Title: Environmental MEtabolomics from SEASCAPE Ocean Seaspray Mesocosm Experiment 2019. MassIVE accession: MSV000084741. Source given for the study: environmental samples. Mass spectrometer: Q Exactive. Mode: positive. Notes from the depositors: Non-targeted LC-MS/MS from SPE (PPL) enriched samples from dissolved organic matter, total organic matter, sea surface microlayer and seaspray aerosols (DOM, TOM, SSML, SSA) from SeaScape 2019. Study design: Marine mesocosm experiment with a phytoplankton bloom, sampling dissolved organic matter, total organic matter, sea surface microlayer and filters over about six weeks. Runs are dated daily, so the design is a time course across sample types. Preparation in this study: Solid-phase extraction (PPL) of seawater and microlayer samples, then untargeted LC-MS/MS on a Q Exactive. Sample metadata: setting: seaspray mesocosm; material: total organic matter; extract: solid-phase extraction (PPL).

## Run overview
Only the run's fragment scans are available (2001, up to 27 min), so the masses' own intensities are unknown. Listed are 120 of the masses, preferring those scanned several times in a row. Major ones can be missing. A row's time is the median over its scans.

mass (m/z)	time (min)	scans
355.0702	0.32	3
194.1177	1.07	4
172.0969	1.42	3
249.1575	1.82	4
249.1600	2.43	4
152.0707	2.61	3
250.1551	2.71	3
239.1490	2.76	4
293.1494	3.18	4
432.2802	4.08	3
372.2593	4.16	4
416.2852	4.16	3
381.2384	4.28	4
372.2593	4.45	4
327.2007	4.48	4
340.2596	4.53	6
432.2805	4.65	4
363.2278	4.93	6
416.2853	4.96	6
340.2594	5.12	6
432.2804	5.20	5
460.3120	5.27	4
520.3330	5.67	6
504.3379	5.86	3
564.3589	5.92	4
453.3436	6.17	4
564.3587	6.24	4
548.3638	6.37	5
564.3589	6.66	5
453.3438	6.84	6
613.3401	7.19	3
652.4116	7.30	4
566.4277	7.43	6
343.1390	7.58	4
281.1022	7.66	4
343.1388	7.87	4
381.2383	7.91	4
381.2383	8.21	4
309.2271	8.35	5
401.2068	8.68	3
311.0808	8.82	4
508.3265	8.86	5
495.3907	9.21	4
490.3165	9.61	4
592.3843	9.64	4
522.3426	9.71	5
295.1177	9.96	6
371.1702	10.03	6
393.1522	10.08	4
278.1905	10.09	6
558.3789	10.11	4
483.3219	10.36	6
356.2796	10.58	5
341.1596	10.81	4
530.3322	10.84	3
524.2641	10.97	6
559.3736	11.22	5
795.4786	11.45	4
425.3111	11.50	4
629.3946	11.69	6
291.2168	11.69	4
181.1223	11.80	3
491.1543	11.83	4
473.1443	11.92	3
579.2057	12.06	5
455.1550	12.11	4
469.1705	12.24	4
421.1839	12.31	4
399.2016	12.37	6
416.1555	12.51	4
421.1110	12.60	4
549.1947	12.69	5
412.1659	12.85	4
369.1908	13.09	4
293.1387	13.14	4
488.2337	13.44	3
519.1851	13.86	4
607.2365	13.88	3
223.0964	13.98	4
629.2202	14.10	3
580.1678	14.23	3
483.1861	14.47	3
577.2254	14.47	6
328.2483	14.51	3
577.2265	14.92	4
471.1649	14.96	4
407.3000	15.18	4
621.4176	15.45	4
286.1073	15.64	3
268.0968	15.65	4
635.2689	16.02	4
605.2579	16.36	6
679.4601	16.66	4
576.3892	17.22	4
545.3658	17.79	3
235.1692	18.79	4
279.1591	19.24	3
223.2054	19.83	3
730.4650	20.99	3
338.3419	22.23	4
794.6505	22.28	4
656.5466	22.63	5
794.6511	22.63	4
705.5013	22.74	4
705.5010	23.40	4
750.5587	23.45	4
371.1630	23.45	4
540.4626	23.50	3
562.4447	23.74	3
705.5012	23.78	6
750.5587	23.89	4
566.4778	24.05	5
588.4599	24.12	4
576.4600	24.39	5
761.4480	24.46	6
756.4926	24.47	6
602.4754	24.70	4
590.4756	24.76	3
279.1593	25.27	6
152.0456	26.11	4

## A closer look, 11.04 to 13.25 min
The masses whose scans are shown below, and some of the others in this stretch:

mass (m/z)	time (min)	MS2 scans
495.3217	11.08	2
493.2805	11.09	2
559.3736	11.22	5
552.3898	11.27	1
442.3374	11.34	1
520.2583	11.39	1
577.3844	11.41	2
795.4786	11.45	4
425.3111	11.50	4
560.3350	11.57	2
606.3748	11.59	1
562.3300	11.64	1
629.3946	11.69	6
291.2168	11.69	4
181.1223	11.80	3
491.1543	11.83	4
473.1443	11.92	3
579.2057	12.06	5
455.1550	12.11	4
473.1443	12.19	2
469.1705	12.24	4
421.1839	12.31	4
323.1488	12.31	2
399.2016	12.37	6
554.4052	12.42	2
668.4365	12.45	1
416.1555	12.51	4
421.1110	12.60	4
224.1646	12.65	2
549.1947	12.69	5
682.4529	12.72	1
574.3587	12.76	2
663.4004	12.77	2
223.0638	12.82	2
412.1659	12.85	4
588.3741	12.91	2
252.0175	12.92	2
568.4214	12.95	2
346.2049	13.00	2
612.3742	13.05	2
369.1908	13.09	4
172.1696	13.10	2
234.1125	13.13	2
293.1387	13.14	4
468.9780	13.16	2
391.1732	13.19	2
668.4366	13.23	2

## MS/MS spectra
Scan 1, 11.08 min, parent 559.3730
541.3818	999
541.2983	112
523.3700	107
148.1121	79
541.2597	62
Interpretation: Best ion formula, uncertain: C32H51N2O6+. A better scan would help confirm this.

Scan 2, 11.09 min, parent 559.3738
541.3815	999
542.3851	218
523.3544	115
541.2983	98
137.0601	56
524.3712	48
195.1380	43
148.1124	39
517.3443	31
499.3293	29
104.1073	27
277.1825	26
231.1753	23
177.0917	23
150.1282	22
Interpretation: Best ion formula, uncertain: C32H51N2O6+. A better scan would help confirm this.

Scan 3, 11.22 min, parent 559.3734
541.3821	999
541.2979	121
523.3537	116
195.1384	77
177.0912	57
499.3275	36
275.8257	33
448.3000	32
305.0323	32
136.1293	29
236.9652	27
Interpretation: Best ion formula, uncertain: C32H51N2O6+. A better scan would help confirm this.

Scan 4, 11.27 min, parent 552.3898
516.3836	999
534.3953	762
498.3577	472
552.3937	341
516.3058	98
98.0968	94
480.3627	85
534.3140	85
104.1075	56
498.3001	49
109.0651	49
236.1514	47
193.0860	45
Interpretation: Ion formula C31H54NO7+; adduct and structure open. A better scan would help confirm this. Some main peaks are unassigned, so the spectrum may be mixed.

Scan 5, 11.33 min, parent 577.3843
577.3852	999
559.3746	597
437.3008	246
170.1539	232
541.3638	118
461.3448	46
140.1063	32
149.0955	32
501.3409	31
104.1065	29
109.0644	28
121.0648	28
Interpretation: Best ion formula, uncertain: C32H53N2O7+.
Peaks:
- 104.1065 C5H14NO+
- 109.0644 C7H9O+
- 121.0648 C8H9O+
- 140.1063 C8H14NO+
- 149.0955 C10H13O+
- 170.1539 C10H20NO+
- 437.3008 C24H41N2O5+
- 541.3638 C32H49N2O5+
- 559.3746 C32H51N2O6+
- 577.3852 precursor

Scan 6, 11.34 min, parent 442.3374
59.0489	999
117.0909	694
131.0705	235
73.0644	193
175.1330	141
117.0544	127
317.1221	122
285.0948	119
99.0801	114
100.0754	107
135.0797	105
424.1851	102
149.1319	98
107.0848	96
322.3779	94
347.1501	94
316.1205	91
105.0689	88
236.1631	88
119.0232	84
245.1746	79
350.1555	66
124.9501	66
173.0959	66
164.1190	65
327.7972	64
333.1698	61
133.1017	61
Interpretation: Likely PPG (7), CC(O)COC(C)COC(C)COC(C)COC(C)COC(C)COC(C)CO (C21H44O8, [M+NH4]+).
Peaks:
- 59.0489 C3H7O+
- 73.0644 C4H9O+
- 99.0801 C6H11O+
- 105.0689 C8H9+
- 107.0848 C8H11+
- 117.0544 C5H9O3+
- 117.0909 C6H13O2+
- 131.0705 C6H11O3+
- 133.1017 C10H13+
- 135.0797 C9H11O+
- 149.1319 C11H17+
- 173.0959 C12H13O+
- 175.1330 C9H19O3+
Structure candidates for C21H44O8 [M+NH4]+, most likely first:
- PPG (7), CC(O)COC(C)COC(C)COC(C)COC(C)COC(C)COC(C)CO, p=0.80
- none of these, p=0.20

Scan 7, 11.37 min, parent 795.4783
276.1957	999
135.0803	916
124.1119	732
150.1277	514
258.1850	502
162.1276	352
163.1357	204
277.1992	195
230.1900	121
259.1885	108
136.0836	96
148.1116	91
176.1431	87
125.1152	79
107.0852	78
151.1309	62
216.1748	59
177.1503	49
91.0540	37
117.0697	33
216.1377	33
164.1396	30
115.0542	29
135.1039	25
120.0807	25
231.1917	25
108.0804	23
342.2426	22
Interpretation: Small ions: 162.1276 C11H16N+, 150.1277 C10H16N+, 148.1116 C10H14N+, 135.0803 C9H11O+, 124.1119 C8H14N+, 107.0852 C8H11+.

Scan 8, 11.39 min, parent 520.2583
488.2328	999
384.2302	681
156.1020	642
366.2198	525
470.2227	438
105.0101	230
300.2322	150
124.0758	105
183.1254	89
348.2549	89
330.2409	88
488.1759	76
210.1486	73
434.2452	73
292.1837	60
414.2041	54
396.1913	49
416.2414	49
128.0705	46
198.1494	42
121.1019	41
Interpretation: Best ion formula, uncertain: C26H44Cl2NO5+.
Peaks:
- 105.0101 C4H6ClO+
- 121.1019 C9H13+
- 124.0758 C7H10NO+
- 128.0705 C6H10NO2+
- 156.1020 C8H14NO2+
- 198.1494 C11H20NO2+
- 210.1486 C12H20NO2+
- 366.2198 C21H33ClNO2+
- 384.2302 C21H35ClNO3+
- 414.2041 C21H33ClNO5+
- 434.2452 C25H37ClNO3+
- 470.2227 C25H38Cl2NO3+
- 488.2328 C25H40Cl2NO4+

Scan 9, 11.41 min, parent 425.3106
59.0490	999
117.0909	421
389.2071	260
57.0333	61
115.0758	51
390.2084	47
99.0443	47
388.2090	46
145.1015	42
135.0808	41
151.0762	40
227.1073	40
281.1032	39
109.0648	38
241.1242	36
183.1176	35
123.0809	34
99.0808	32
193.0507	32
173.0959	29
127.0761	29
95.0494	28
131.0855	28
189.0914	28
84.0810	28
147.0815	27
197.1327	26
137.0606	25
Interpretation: [M+H]+ of C21H44O8; best candidate, uncertain: PPG (7), CC(O)COC(C)COC(C)COC(C)COC(C)COC(C)COC(C)CO. Likely class: Organooxygen compounds.
Peaks:
- 57.0333 C3H5O+
- 59.0490 C3H7O+
- 99.0443 C5H7O2+
- 115.0758 C6H11O2+
- 117.0909 C6H13O2+
- 135.0808 C9H11O+
- 145.1015 C11H13+
- 151.0762 C9H11O2+
Structure candidates for C21H44O8 [M+H]+, most likely first:
- PPG (7), CC(O)COC(C)COC(C)COC(C)COC(C)COC(C)COC(C)CO, p=0.59
- none of these, p=0.41

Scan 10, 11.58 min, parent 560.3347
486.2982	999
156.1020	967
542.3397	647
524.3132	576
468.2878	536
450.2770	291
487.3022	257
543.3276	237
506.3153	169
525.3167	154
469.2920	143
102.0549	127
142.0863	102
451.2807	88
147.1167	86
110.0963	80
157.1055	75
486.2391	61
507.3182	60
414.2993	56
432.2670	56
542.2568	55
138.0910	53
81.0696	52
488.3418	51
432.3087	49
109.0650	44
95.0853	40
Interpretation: Losses from the precursor: 2 H2O to 524.3132. Small ions: 156.1020 C8H14NO2+, 147.1167 C11H15+, 142.0863 C7H12NO2+, 138.0910 C8H12NO+, 110.0963 C7H12N+, 102.0549 C4H8NO2+, 81.0696 C6H9+.

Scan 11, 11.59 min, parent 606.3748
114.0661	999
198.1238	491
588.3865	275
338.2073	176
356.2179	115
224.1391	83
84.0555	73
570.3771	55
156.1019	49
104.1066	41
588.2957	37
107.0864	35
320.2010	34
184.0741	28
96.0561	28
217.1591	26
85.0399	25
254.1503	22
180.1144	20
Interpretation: Ranked ion formulas (unconfirmed): C32H52N3O8+, score 0.32. Small ions: 114.0661 C4H8N3O+, 84.0555 C3H6N3+.

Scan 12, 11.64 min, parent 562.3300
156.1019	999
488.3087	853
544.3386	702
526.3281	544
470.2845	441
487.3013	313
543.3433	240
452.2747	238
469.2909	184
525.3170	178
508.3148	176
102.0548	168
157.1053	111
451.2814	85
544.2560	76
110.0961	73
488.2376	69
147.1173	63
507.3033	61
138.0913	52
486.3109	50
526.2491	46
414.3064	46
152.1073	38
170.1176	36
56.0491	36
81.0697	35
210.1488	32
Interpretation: Small ions: 156.1019 C8H14NO2+, 147.1173 C11H15+, 138.0913 C8H12NO+, 110.0961 C7H12N+, 102.0548 C4H8NO2+.

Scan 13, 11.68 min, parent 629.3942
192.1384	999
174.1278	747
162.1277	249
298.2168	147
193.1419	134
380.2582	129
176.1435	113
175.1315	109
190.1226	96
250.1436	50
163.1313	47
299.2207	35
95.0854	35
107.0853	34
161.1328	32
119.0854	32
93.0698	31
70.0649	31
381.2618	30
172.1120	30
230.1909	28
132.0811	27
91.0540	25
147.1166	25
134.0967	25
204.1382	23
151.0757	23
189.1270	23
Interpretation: Ranked ion formulas (unconfirmed): C31H57N4O7S+, score 0.20. Small ions: 174.1278 C12H16N+, 162.1277 C11H16N+.

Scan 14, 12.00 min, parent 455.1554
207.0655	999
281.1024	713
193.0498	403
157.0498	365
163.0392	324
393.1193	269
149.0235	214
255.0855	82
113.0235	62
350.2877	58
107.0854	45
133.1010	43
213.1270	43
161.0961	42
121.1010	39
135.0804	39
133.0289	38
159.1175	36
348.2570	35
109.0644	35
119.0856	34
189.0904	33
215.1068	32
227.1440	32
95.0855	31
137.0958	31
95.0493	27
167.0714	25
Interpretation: Best ion formula, uncertain: C21H27O11+.
Peaks:
- 107.0854 C8H11+
- 113.0235 C5H5O3+
- 133.1010 C10H13+
- 149.0235 C8H5O3+
- 157.0498 C7H9O4+
- 161.0961 C11H13O+
- 163.0392 C9H7O3+
- 193.0498 C10H9O4+
- 207.0655 C11H11O4+
- 213.1270 C15H17O+
- 255.0855 C12H15O6+
- 281.1024 C14H17O6+

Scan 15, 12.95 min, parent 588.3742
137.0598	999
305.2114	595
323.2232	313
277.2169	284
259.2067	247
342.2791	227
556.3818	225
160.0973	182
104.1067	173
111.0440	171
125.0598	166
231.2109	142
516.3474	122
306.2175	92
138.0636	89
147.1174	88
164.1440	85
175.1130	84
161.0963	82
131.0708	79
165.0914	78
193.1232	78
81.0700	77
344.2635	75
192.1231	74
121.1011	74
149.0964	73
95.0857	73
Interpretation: Small ions: 165.0914 C10H13O2+, 149.0964 C10H13O+, 137.0598 C8H9O2+, 125.0598 C7H9O2+, 121.1011 C9H13+, 111.0440 C6H7O2+, 104.1067 C5H14NO+, 95.0857 C7H11+, 81.0700 C6H9+.

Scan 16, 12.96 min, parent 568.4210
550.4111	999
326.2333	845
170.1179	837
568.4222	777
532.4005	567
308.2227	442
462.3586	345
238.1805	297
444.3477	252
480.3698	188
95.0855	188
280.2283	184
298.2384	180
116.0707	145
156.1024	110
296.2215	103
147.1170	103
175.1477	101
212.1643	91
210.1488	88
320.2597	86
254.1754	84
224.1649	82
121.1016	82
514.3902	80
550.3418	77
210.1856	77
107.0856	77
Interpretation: Ion formula C32H58NO7+; adduct and structure open.
Peaks:
- 95.0855 C7H11+
- 107.0856 C8H11+
- 116.0707 C5H10NO2+
- 121.1016 C9H13+
- 147.1170 C11H15+
- 156.1024 C8H14NO2+
- 170.1179 C9H16NO2+
- 175.1477 C13H19+
- 210.1488 C12H20NO2+
- 210.1856 C13H24NO+
- 212.1643 C12H22NO2+
- 224.1649 C13H22NO2+
- 238.1805 C14H24NO2+
- 254.1754 C14H24NO3+
- 296.2215 C17H30NO3+
- 298.2384 C17H32NO3+
- 308.2227 C18H30NO3+
- 326.2333 C18H32NO4+
- 462.3586 C28H48NO4+
- 514.3902 C32H52NO4+
- 532.4005 C32H54NO5+
- 550.4111 C32H56NO6+
- 568.4222 precursor

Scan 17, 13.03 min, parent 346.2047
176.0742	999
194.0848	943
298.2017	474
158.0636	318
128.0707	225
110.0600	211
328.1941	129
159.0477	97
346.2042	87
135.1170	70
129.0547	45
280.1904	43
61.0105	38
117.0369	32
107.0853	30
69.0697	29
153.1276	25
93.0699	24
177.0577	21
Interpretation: Best ion formula, uncertain: C17H32NO4S+.
Peaks:
- 110.0600 C6H8NO+
- 128.0707 C6H10NO2+
- 129.0547 C6H9O3+
- 135.1170 C10H15+
- 158.0636 C7H12NOS+
- 159.0477 C7H11O2S+
- 176.0742 C7H14NO2S+
- 194.0848 C7H16NO3S+
- 280.1904 C16H26NO3+
- 298.2017 C16H28NO4+
- 328.1941 C17H30NO3S+
- 346.2042 precursor

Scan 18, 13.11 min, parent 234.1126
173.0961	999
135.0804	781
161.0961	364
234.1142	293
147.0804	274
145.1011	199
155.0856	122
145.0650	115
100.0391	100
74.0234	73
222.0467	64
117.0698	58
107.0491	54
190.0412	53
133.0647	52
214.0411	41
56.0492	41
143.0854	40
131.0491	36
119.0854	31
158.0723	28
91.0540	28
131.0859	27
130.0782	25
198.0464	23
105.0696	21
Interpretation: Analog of Metaxalone (Cc1cc(C)cc(OCC2CNC(=O)O2)c1); mass difference +12.0000, +C. (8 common, 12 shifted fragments) That gives C13H15NO3 ([M+H]+). The formula is firmer than the structure.
Peaks:
- 56.0492 C3H6N+
- 74.0234 C2H4NO2+
- 91.0540 C7H7+
- 100.0391 C4H6NO2+
- 105.0696 C8H9+
- 107.0491 C7H7O+
- 117.0698 C9H9+
- 119.0854 C9H11+
- 131.0491 C9H7O+
- 131.0859 C10H11+
- 135.0804 C9H11O+
- 143.0854 C11H11+
- 145.0650 C10H9O+
- 145.1011 C11H13+
- 147.0804 C10H11O+
- 155.0856 C12H11+
- 161.0961 C11H13O+
- 173.0961 C12H13O+
- 234.1142 precursor

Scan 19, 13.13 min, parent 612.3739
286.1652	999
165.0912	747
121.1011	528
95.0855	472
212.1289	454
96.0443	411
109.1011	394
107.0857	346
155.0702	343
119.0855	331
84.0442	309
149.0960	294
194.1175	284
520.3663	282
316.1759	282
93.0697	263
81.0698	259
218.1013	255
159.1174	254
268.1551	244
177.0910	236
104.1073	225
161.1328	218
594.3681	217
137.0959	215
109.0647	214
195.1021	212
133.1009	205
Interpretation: Best ion formula, uncertain: C32H54NO10+.
Peaks:
- 81.0698 C6H9+
- 84.0442 C4H6NO+
- 93.0697 C7H9+
- 95.0855 C7H11+
- 96.0443 C5H6NO+
- 104.1073 C5H14NO+
- 107.0857 C8H11+
- 109.0647 C7H9O+
- 109.1011 C8H13+
- 119.0855 C9H11+
- 121.1011 C9H13+
- 133.1009 C10H13+
- 137.0959 C9H13O+
- 149.0960 C10H13O+
- 155.0702 C8H11O3+
- 159.1174 C12H15+
- 161.1328 C12H17+
- 165.0912 C10H13O2+
- 177.0910 C11H13O2+
- 194.1175 C11H16NO2+
- 195.1021 C11H15O3+
- 212.1289 C11H18NO3+
- 218.1013 C9H16NO5+
- 268.1551 C14H22NO4+
- 286.1652 C14H24NO5+
- 316.1759 C15H26NO6+

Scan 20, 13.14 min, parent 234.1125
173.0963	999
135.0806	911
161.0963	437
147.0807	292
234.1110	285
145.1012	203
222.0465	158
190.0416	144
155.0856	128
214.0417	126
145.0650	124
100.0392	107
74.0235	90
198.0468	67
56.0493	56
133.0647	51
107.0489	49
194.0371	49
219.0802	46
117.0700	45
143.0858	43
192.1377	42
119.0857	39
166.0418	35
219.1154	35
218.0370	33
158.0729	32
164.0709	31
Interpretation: Likely formula C13H15NO3 ([M+H]+, ion C13H16NO3+). Likely class: Phenol ethers.
Peaks:
- 56.0493 C3H6N+
- 74.0235 C2H4NO2+
- 100.0392 C4H6NO2+
- 107.0489 C7H7O+
- 117.0700 C9H9+
- 133.0647 C9H9O+
- 135.0806 C9H11O+
- 143.0858 C11H11+
- 145.0650 C10H9O+
- 145.1012 C11H13+
- 147.0807 C10H11O+
- 155.0856 C12H11+
- 161.0963 C11H13O+
- 173.0963 C12H13O+
- 234.1110 precursor

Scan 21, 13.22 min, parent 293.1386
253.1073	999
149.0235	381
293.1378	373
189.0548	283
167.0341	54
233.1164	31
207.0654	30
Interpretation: Best ion formula, uncertain: C16H21O5+.
Peaks:
- 149.0235 C8H5O3+
- 167.0341 C8H7O4+
- 189.0548 C11H9O3+
- 253.1073 C13H17O5+
- 293.1378 precursor

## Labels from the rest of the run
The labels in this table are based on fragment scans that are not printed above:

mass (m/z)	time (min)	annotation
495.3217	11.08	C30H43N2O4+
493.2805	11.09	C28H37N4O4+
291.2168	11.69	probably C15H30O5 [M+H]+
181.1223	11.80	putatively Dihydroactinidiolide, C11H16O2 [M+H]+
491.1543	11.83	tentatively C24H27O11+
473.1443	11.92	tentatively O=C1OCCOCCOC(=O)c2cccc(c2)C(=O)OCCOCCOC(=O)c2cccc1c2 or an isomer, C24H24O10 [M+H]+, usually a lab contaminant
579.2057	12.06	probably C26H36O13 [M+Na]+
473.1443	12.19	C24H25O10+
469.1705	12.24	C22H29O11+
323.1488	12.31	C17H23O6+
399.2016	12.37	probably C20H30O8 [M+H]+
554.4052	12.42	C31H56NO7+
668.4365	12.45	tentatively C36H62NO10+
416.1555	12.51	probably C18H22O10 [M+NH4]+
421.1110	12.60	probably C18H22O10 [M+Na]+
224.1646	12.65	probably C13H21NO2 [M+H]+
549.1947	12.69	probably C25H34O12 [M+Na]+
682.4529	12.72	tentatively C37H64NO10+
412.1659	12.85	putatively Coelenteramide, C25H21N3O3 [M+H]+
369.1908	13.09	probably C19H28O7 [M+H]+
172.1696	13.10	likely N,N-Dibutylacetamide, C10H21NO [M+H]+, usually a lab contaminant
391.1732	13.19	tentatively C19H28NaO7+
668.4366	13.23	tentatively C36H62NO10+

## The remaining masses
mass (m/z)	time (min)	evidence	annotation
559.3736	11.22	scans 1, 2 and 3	tentatively C32H51N2O6+
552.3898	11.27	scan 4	probably C31H54NO7+ (the spectrum may be mixed)
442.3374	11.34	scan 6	likely PPG (7), C21H44O8 [M+NH4]+, usually a lab contaminant
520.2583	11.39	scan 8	tentatively C26H44Cl2NO5+
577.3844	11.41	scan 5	tentatively C32H53N2O7+
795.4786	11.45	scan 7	unassigned
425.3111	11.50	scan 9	tentatively PPG (7), C21H44O8 [M+H]+, usually a lab contaminant
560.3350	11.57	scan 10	unassigned
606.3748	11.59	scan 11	unassigned
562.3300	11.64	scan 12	unassigned
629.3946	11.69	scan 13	unassigned
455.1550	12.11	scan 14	tentatively C21H27O11+
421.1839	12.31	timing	probably [M+Na]+ of the molecule that gives 399.2016 (C20H30O8)
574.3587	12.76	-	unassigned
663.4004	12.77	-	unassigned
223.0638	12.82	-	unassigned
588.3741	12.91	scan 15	unassigned
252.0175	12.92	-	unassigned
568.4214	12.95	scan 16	C32H58NO7+
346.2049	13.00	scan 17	tentatively C17H32NO4S+
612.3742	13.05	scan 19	tentatively C32H54NO10+
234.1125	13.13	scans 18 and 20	probably C13H15NO3 [M+H]+
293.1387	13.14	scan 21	tentatively C16H21O5+
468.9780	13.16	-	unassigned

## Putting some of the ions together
- At 12.37 min, 2 masses probably come from one molecule, C20H30O8: 399.2016 [M+H]+ and 421.1839 [M+Na]+.